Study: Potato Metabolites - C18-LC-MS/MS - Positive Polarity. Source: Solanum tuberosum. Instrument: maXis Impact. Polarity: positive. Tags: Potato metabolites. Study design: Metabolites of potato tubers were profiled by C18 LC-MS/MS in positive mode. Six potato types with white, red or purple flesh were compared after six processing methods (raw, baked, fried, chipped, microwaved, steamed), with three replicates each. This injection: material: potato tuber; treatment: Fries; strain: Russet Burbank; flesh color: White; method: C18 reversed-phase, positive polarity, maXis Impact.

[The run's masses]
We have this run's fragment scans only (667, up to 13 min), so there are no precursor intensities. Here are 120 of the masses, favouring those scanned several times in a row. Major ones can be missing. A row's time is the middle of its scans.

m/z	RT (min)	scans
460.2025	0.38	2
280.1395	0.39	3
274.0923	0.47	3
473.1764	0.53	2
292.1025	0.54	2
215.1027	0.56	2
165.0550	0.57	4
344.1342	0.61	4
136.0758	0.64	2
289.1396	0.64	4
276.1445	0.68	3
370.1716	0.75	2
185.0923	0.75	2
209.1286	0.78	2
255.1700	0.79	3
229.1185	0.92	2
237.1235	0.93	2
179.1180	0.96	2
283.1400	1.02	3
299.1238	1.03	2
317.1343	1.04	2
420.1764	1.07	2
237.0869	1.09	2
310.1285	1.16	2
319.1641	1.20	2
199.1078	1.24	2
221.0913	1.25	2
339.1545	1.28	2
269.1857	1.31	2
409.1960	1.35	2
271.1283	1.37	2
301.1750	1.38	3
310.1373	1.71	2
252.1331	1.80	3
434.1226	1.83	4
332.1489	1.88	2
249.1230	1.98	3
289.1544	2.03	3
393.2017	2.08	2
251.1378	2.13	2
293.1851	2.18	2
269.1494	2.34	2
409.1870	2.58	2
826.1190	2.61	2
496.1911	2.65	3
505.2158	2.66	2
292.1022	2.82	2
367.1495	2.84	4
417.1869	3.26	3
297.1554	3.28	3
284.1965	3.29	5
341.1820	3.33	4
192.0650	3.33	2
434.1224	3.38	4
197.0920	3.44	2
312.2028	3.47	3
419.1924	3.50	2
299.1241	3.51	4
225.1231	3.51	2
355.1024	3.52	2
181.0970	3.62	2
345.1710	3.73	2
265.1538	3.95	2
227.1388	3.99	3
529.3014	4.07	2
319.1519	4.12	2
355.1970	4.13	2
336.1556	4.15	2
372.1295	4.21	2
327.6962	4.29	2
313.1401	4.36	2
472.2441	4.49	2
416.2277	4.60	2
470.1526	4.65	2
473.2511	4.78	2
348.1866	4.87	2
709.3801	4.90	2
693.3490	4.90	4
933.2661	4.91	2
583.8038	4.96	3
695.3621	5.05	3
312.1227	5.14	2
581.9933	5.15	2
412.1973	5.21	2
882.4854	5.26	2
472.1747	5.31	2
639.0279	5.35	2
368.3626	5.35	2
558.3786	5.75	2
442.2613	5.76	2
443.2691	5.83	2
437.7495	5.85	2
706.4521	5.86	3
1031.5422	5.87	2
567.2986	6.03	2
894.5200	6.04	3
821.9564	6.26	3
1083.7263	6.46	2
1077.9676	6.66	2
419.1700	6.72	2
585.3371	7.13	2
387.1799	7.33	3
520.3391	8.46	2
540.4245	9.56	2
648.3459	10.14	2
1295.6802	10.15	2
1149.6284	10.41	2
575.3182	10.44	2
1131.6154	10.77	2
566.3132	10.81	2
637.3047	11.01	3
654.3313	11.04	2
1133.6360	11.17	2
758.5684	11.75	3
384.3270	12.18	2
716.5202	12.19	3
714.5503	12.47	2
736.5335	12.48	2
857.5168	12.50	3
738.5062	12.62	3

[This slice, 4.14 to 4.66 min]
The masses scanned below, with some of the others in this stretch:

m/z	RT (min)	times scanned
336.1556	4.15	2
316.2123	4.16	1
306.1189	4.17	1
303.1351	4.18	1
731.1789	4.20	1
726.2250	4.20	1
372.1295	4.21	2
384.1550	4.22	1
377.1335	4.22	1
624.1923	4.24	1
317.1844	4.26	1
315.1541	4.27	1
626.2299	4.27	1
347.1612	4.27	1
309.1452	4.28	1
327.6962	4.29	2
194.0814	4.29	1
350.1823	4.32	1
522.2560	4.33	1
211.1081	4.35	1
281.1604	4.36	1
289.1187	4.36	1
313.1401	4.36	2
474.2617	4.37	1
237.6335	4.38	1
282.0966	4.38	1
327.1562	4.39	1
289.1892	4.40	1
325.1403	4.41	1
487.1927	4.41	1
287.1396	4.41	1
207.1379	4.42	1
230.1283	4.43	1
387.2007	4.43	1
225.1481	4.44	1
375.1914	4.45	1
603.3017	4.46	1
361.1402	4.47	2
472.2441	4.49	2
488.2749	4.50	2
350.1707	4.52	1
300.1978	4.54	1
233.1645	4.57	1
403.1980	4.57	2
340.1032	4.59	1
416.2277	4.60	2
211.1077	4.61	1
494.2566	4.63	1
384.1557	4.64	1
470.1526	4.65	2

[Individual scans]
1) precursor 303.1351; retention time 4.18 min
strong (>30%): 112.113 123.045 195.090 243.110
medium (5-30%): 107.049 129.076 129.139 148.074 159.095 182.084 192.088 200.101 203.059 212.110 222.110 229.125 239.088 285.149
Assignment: Best ion formula, uncertain: C16H19N2O4+. A better scan would help confirm this.

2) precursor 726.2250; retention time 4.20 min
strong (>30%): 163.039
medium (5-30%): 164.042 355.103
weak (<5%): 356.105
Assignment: Ion C32H40NO18+, likely [M+NH4]+ of C32H36O18; structure open. (p = 0.94). Class: Organooxygen compounds.
Peak assignments: m/z 163.039 C9H7O3+ | m/z 355.103 C16H19O9+

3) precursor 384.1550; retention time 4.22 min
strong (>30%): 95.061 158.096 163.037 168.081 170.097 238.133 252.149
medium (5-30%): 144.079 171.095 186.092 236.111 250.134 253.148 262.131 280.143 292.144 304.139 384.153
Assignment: Reads as calcium adduct ion (CaC16H28N2O6+). (p = 0.57)

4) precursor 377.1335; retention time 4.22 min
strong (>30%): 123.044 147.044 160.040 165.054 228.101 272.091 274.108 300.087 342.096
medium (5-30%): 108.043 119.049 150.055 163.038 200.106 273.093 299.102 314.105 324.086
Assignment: Best ion formula, uncertain: C18H21N2O7+. (p = 0.82).
Peak assignments: m/z 108.043 C6H6NO+ | m/z 119.049 C8H7O+ | m/z 123.044 C7H7O2+ | m/z 147.044 C9H7O2+ | m/z 150.055 C8H8NO2+ | m/z 160.040 C9H6NO2+ | m/z 165.054 C9H9O3+ | m/z 200.106 C13H14NO+ | m/z 228.101 C14H14NO2+ | m/z 272.091 C15H14NO4+ | m/z 274.108 C15H16NO4+ | m/z 299.102 C16H15N2O4+ (loss of C2H6O3) | m/z 300.087 C16H14NO5+ (loss of C2H7NO2) | m/z 324.086 C18H14NO5+ (loss of 2 H2O + NH3) | m/z 342.096 C18H16NO6+ (loss of H2O + NH3)

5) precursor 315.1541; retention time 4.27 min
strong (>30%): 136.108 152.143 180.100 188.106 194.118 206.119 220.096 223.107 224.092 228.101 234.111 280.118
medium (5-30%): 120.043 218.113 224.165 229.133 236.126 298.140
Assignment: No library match. Tentative formulas, best first: C14H23N2O6+ 0.28. Mass differences fit H2O + NH3 to 280.118, C3H9NO2 to 224.092.

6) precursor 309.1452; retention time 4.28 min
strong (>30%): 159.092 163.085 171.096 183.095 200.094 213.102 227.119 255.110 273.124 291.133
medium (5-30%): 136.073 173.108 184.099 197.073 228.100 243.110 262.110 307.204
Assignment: Best ion formula, uncertain: C15H21N2O5+. (p = 0.57).
Peak assignments: m/z 159.092 C10H11N2+ | m/z 173.108 C11H13N2+ | m/z 184.099 C12H12N2+• | m/z 200.094 C12H12N2O+• | m/z 213.102 C13H13N2O+ | m/z 227.119 C14H15N2O+ | m/z 228.100 C14H14NO2+ | m/z 243.110 C11H17NO5+• | m/z 255.110 C12H17NO5+• | m/z 273.124 C15H17N2O3+ (loss of 2 H2O) | m/z 291.133 C15H19N2O4+ (loss of H2O)

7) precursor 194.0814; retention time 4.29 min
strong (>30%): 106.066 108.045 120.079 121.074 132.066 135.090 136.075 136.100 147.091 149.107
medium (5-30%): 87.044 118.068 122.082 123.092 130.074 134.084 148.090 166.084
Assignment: Best ion formula, uncertain: C10H12NO3+. A better scan would help confirm this. Some main peaks are unassigned, so the spectrum may be mixed.

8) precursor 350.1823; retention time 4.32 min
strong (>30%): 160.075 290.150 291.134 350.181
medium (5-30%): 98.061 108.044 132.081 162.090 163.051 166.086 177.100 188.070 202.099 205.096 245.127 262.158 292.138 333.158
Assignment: Ion C16H24N5O4+, likely [M+H]+ of C16H23N5O4; structure open. (p = 0.78).
Peak assignments: m/z 98.061 C5H8NO+ | m/z 108.044 C6H6NO+ | m/z 132.081 C9H10N+ | m/z 160.075 C10H10NO+ | m/z 163.051 C8H7N2O2+ | m/z 166.086 C9H12NO2+ | m/z 188.070 C11H10NO2+ | m/z 202.099 C13H14O2+• | m/z 245.127 C14H17N2O2+ | m/z 290.150 C15H20N3O3+ (loss of CH4N2O) | m/z 291.134 C15H19N2O4+ (loss of CH5N3) | m/z 333.158 C16H21N4O4+ (loss of NH3) | m/z 350.181 precursor

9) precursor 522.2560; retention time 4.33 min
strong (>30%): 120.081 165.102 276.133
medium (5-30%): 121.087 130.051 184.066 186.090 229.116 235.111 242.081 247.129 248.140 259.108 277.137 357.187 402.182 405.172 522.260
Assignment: Ion C24H36N5O8+, likely [M+H]+ of C24H35N5O8; structure open. A better scan would help confirm this. (p = 0.86).
Peak assignments: m/z 120.081 C8H10N+ | m/z 165.102 C9H13N2O+ | m/z 229.116 C5H17N4O6+ | m/z 235.111 C17H15O+ | m/z 242.081 C14H12NO3+ | m/z 247.129 C10H19N2O5+ | m/z 248.140 C13H18N3O2+ | m/z 259.108 C14H15N2O3+ | m/z 276.133 C14H18N3O3+ | m/z 522.260 precursor
Candidates for C24H35N5O8 [M+H]+, with the chance of each: CC(C)C(NC(=O)C(CCC(=O)O)NC(=O)C(CCC(N)=O)NC(=O)C(N)Cc1ccccc1)C(=O)O (in silico) 17% | something else 83%

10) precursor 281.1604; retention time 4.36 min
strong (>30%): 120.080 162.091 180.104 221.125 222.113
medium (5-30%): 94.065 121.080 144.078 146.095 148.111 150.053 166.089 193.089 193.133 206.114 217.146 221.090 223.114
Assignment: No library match. Tentative formulas, best first: C13H21N4O3+ 0.09. Low-mass fragments fit 120.080 C8H10N+.

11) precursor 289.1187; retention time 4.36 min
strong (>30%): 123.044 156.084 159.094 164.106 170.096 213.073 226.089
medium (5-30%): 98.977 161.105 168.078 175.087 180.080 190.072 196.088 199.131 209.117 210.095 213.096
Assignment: Best ion formula, uncertain: C15H17N2O4+. Some main peaks are unassigned, so the spectrum may be mixed.

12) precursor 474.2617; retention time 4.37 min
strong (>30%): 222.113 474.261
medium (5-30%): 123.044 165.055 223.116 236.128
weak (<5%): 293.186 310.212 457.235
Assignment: Likely Di-dihydrocaffeoyl spermidine, O=C(CCc1ccc(O)c(O)c1)NCCCCNCCCNC(=O)CCc1ccc(O)c(O)c1 (C25H35N3O6, [M+H]+). (p = 0.81). Class: Phenols.
Peak assignments: m/z 123.044 C7H7O2+ from *Cc1ccc(O)c(O)c1 | m/z 165.055 C9H9O3+ from *C(=O)CCc1ccc(O)c(O)c1 | m/z 222.113 C12H16NO3+ from *CCCNC(=O)CCc1ccc(O)c(O)c1 | m/z 236.128 C13H18NO3+ from *CCCCNC(=O)CCc1ccc(O)c(O)c1 | m/z 474.261 precursor
Candidates for C25H35N3O6 [M+H]+, with the chance of each: Di-dihydrocaffeoyl spermidine, O=C(CCc1ccc(O)c(O)c1)NCCCCNCCCNC(=O)CCc1ccc(O)c(O)c1 81% | NCCCCN(CCCNC(=O)CCc1ccc(O)c(O)c1)C(=O)CCc1ccc(O)c(O)c1 6% | NCCCNCCCCN(C(=O)CCc1ccc(O)c(O)c1)C(=O)CCc1ccc(O)c(O)c1 3% | NCCCN(CCCCNC(=O)CCc1ccc(O)c(O)c1)C(=O)CCc1ccc(O)c(O)c1 3% | something else 7%

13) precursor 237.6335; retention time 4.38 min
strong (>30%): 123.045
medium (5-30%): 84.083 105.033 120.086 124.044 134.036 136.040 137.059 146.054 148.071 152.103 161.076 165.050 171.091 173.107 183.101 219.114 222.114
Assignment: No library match. No confident formula.

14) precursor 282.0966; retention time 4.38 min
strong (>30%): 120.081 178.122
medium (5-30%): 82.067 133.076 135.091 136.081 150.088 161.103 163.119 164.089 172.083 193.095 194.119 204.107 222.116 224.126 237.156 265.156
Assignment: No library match. No confident formula. Low-mass fragments fit 120.081 C8H10N+.

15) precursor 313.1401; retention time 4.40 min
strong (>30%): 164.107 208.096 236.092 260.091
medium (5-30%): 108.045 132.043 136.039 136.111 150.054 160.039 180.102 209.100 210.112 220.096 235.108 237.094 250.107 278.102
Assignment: Ion C14H21N2O6+, likely [M+H]+ of C14H20N2O6; structure open. (p = 0.74).
Peak assignments: m/z 108.045 C6H6NO+ | m/z 132.043 C8H6NO+ | m/z 136.039 C7H6NO2+ | m/z 150.054 C8H8NO2+ | m/z 160.039 C9H6NO2+ | m/z 164.107 C10H14NO+ | m/z 180.102 C10H14NO2+ | m/z 208.096 C11H14NO3+ | m/z 210.112 C11H16NO3+ | m/z 220.096 C12H14NO3+ (loss of C2H7NO3) | m/z 235.108 C12H15N2O3+ (loss of C2H6O3) | m/z 236.092 C12H14NO4+ (loss of C2H7NO2) | m/z 250.107 C13H16NO4+ (loss of CH5NO2) | m/z 260.091 C14H14NO4+ (loss of 2 H2O + NH3) | m/z 278.102 C14H16NO5+ (loss of H2O + NH3)

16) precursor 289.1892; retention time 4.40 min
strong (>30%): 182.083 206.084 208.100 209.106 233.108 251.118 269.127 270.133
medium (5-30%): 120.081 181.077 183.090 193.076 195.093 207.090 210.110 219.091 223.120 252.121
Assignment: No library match. No confident formula. Low-mass fragments fit 120.081 C8H10N+.

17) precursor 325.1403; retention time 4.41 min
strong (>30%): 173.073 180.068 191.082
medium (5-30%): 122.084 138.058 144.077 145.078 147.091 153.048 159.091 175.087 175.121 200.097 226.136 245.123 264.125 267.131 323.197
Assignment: Best ion formula, uncertain: C15H21N2O6+. A better scan would help confirm this.

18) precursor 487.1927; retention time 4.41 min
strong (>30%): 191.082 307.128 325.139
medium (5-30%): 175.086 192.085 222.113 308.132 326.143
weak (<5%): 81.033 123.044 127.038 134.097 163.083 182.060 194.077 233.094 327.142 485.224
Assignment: Ion C21H31N2O11+, likely [M+H]+ of C21H30N2O11; structure open. (p = 0.82).
Peak assignments: m/z 127.038 C6H7O3+ | m/z 175.086 C10H11N2O+ | m/z 191.082 C10H11N2O2+ | m/z 222.113 C12H16NO3+ | m/z 233.094 C12H13N2O3+ | m/z 307.128 C15H19N2O5+ | m/z 325.139 C15H21N2O6+

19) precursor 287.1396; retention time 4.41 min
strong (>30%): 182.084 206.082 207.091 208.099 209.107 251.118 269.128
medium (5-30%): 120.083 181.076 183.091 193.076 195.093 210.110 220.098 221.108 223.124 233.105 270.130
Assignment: Ion C16H19N2O3+, likely [M+H]+ of C16H18N2O3; structure open. (p = 0.98). Class: Harmala alkaloids.
Peak assignments: m/z 181.076 C12H9N2+ | m/z 182.084 C12H10N2+• | m/z 183.091 C12H11N2+ | m/z 193.076 C13H9N2+ | m/z 195.093 C13H11N2+ (loss of C3H8O3) | m/z 206.082 C11H12NO3+ (loss of C5H7N) | m/z 207.091 C14H11N2+ | m/z 208.099 C14H12N2+• | m/z 209.107 C14H13N2+ (loss of C2H6O3) | m/z 220.098 C12H14NO3+ (loss of C4H5N) | m/z 221.108 C15H13N2+ | m/z 223.124 C15H15N2+ (loss of CH2O2 + H2O) | m/z 233.105 C13H15NO3+• | m/z 251.118 C16H15N2O+ (loss of 2 H2O) | m/z 269.128 C16H17N2O2+ (loss of H2O)
Candidates for C16H18N2O3 [M+H]+, with the chance of each: 5-(9H-pyrido[3,4-b]indol-1-yl)pentane-1,2,5-triol, OCC(O)CCC(O)c1nccc2c1[nH]c1ccccc12 (in silico) 7% | CC(C(O)CO)C(O)c1nccc2c1[nH]c1ccccc12 (in silico) 5% | OCC(O)C(O)CCc1nccc2c1[nH]c1ccccc12 (in silico) 3% | something else 85%

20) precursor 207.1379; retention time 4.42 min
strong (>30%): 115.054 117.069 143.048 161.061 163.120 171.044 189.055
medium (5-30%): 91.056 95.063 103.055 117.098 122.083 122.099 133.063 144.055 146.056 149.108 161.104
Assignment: Best ion formula, uncertain: C13H19O2+. Some main peaks are unassigned, so the spectrum may be mixed.

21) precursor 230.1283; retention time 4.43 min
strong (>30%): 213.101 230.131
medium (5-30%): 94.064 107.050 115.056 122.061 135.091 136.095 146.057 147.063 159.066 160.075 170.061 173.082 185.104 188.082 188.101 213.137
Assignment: Best ion formula, uncertain: C13H16N3O+.

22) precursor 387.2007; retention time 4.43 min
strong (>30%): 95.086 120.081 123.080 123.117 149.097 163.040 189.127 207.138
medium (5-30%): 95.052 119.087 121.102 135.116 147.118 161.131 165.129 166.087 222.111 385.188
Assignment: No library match. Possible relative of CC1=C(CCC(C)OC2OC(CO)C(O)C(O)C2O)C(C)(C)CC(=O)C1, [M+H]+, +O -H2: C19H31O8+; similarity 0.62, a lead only. No confident formula. Mass differences fit C6H12O6 to 207.138. Low-mass fragments fit 149.097 C10H13O+, 147.118 C11H15+, 123.117 C9H15+, 121.102 C9H13+, 120.081 C8H10N+, 119.087 C9H11+, 95.086 C7H11+.

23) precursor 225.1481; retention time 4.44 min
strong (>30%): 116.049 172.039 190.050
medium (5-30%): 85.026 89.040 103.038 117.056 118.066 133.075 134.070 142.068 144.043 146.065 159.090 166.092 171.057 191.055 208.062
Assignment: Best ion formula, uncertain: C13H21O3+. Some main peaks are unassigned, so the spectrum may be mixed.

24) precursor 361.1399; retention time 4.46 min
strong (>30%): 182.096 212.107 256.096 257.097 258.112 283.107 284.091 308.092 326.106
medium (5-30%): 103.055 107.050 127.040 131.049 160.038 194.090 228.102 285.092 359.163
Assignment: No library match. No confident formula. Low-mass fragments fit 107.050 C7H7O+, 103.055 C8H7+.

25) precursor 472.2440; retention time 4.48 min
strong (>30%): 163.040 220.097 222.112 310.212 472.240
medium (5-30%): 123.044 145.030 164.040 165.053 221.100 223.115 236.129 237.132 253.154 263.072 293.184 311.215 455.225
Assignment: Tentatively O=C(C=Cc1ccc(O)c(O)c1)NCCCNCCCCNC(=O)CCc1ccc(O)c(O)c1 (C25H33N3O6, [M+H]+). (p = 0.60).
Peak assignments: m/z 123.044 C7H7O2+ | m/z 145.030 C9H5O2+ | m/z 163.040 C9H7O3+ | m/z 165.053 C7H7N3O2+• | m/z 220.097 C12H14NO3+ | m/z 222.112 C12H16NO3+ | m/z 236.129 C13H18NO3+ | m/z 253.154 C13H21N2O3+ | m/z 293.184 C16H25N2O3+ | m/z 310.212 C16H28N3O3+ | m/z 472.240 precursor
Candidates for C25H33N3O6 [M+H]+, with the chance of each: O=C(C=Cc1ccc(O)c(O)c1)NCCCNCCCCNC(=O)CCc1ccc(O)c(O)c1 60% | something else 40%

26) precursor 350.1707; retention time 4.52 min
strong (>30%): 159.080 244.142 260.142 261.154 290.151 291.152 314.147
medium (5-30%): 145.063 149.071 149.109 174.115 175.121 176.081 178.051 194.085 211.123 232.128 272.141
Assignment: Ion C17H24N3O5+, likely [M+H]+ of C17H23N3O5; structure open. A better scan would help confirm this. (p = 0.88).
Peak assignments: m/z 145.063 C8H7N3+• | m/z 149.071 C8H9N2O+ | m/z 159.080 C11H11O+ | m/z 174.115 C11H14N2+• | m/z 176.081 C9H10N3O+ | m/z 178.051 C9H8NO3+ | m/z 211.123 C14H15N2+ | m/z 232.128 C9H18N3O4+ | m/z 260.142 C16H20O3+•

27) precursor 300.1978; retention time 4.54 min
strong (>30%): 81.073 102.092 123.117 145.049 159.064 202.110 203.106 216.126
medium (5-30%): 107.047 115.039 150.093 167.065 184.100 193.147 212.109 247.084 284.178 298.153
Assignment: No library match. No confident formula. Low-mass fragments fit 123.117 C9H15+.

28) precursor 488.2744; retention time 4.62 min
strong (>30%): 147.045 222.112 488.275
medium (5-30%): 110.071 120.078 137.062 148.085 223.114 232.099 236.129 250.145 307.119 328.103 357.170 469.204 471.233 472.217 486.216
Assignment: Best ion formula, uncertain: C26H38N3O6+. The call may need more than this one scan. (p = 0.63).
Peak assignments: m/z 110.071 C5H8N3+ | m/z 147.045 C9H7O2+ | m/z 222.112 C12H16NO3+ | m/z 232.099 C16H12N2+• | m/z 236.129 C13H18NO3+ | m/z 250.145 C14H20NO3+ | m/z 307.119 C16H19O6+ | m/z 328.103 C17H16N2O5+• | m/z 357.170 C21H25O5+ | m/z 488.275 precursor

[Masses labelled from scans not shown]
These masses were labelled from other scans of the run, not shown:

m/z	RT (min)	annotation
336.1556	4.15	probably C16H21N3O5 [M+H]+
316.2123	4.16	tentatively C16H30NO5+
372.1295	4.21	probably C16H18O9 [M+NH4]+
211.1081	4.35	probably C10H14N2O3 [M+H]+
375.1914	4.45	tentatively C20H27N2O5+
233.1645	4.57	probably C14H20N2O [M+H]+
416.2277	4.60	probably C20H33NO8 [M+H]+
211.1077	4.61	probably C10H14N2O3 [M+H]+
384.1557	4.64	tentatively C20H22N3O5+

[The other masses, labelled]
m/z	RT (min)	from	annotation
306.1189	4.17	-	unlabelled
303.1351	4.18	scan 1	tentatively C16H19N2O4+
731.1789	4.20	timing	probably [M+Na]+ of the molecule that gives 726.2250 (C32H36O18)
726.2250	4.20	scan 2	probably C32H36O18 [M+NH4]+
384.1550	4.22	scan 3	probably a calcium adduct ion
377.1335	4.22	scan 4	tentatively C18H21N2O7+
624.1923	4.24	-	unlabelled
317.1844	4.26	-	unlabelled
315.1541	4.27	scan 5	unlabelled
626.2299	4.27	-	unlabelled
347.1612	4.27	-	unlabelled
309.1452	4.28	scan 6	tentatively C15H21N2O5+
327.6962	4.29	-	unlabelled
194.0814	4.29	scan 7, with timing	probably [M+H-NH3]+ of the molecule that gives 211.1081 (C10H14N2O3)
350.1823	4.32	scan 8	probably C16H23N5O4 [M+H]+
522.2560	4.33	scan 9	probably C24H35N5O8 [M+H]+
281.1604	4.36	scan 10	unlabelled
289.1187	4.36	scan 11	tentatively C15H17N2O4+ (the spectrum may be mixed)
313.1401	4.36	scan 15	probably C14H20N2O6 [M+H]+
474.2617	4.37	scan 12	likely Di-dihydrocaffeoyl spermidine, C25H35N3O6 [M+H]+
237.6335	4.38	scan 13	unlabelled
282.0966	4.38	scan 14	unlabelled
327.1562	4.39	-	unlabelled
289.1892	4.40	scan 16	unlabelled
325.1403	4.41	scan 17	tentatively C15H21N2O6+
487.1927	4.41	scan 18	probably C21H30N2O11 [M+H]+
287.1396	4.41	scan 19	probably C16H18N2O3 [M+H]+
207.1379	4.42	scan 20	tentatively C13H19O2+ (the spectrum may be mixed)
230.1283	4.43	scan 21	tentatively C13H16N3O+
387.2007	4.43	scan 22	unlabelled
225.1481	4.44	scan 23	tentatively C13H21O3+ (the spectrum may be mixed)
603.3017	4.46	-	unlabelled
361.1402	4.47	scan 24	unlabelled
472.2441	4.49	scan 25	tentatively O=C(C=Cc1ccc(O)c(O)c1)NCCCNCCCCNC(=O)CCc1ccc(O)c(O)c1, C25H33N3O6 [M+H]+
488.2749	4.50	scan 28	tentatively C26H38N3O6+
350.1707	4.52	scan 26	probably C17H23N3O5 [M+H]+
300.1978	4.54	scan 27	unlabelled
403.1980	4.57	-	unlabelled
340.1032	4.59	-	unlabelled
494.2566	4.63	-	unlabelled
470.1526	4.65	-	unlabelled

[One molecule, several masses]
- At 4.20 min, 2 masses probably come from one molecule, C32H36O18: 726.2250 [M+NH4]+ and 731.1789 [M+Na]+.
- At 4.35 min, 2 masses probably come from one molecule, C10H14N2O3: 211.1081 [M+H]+ and 194.0814 [M+H-NH3]+.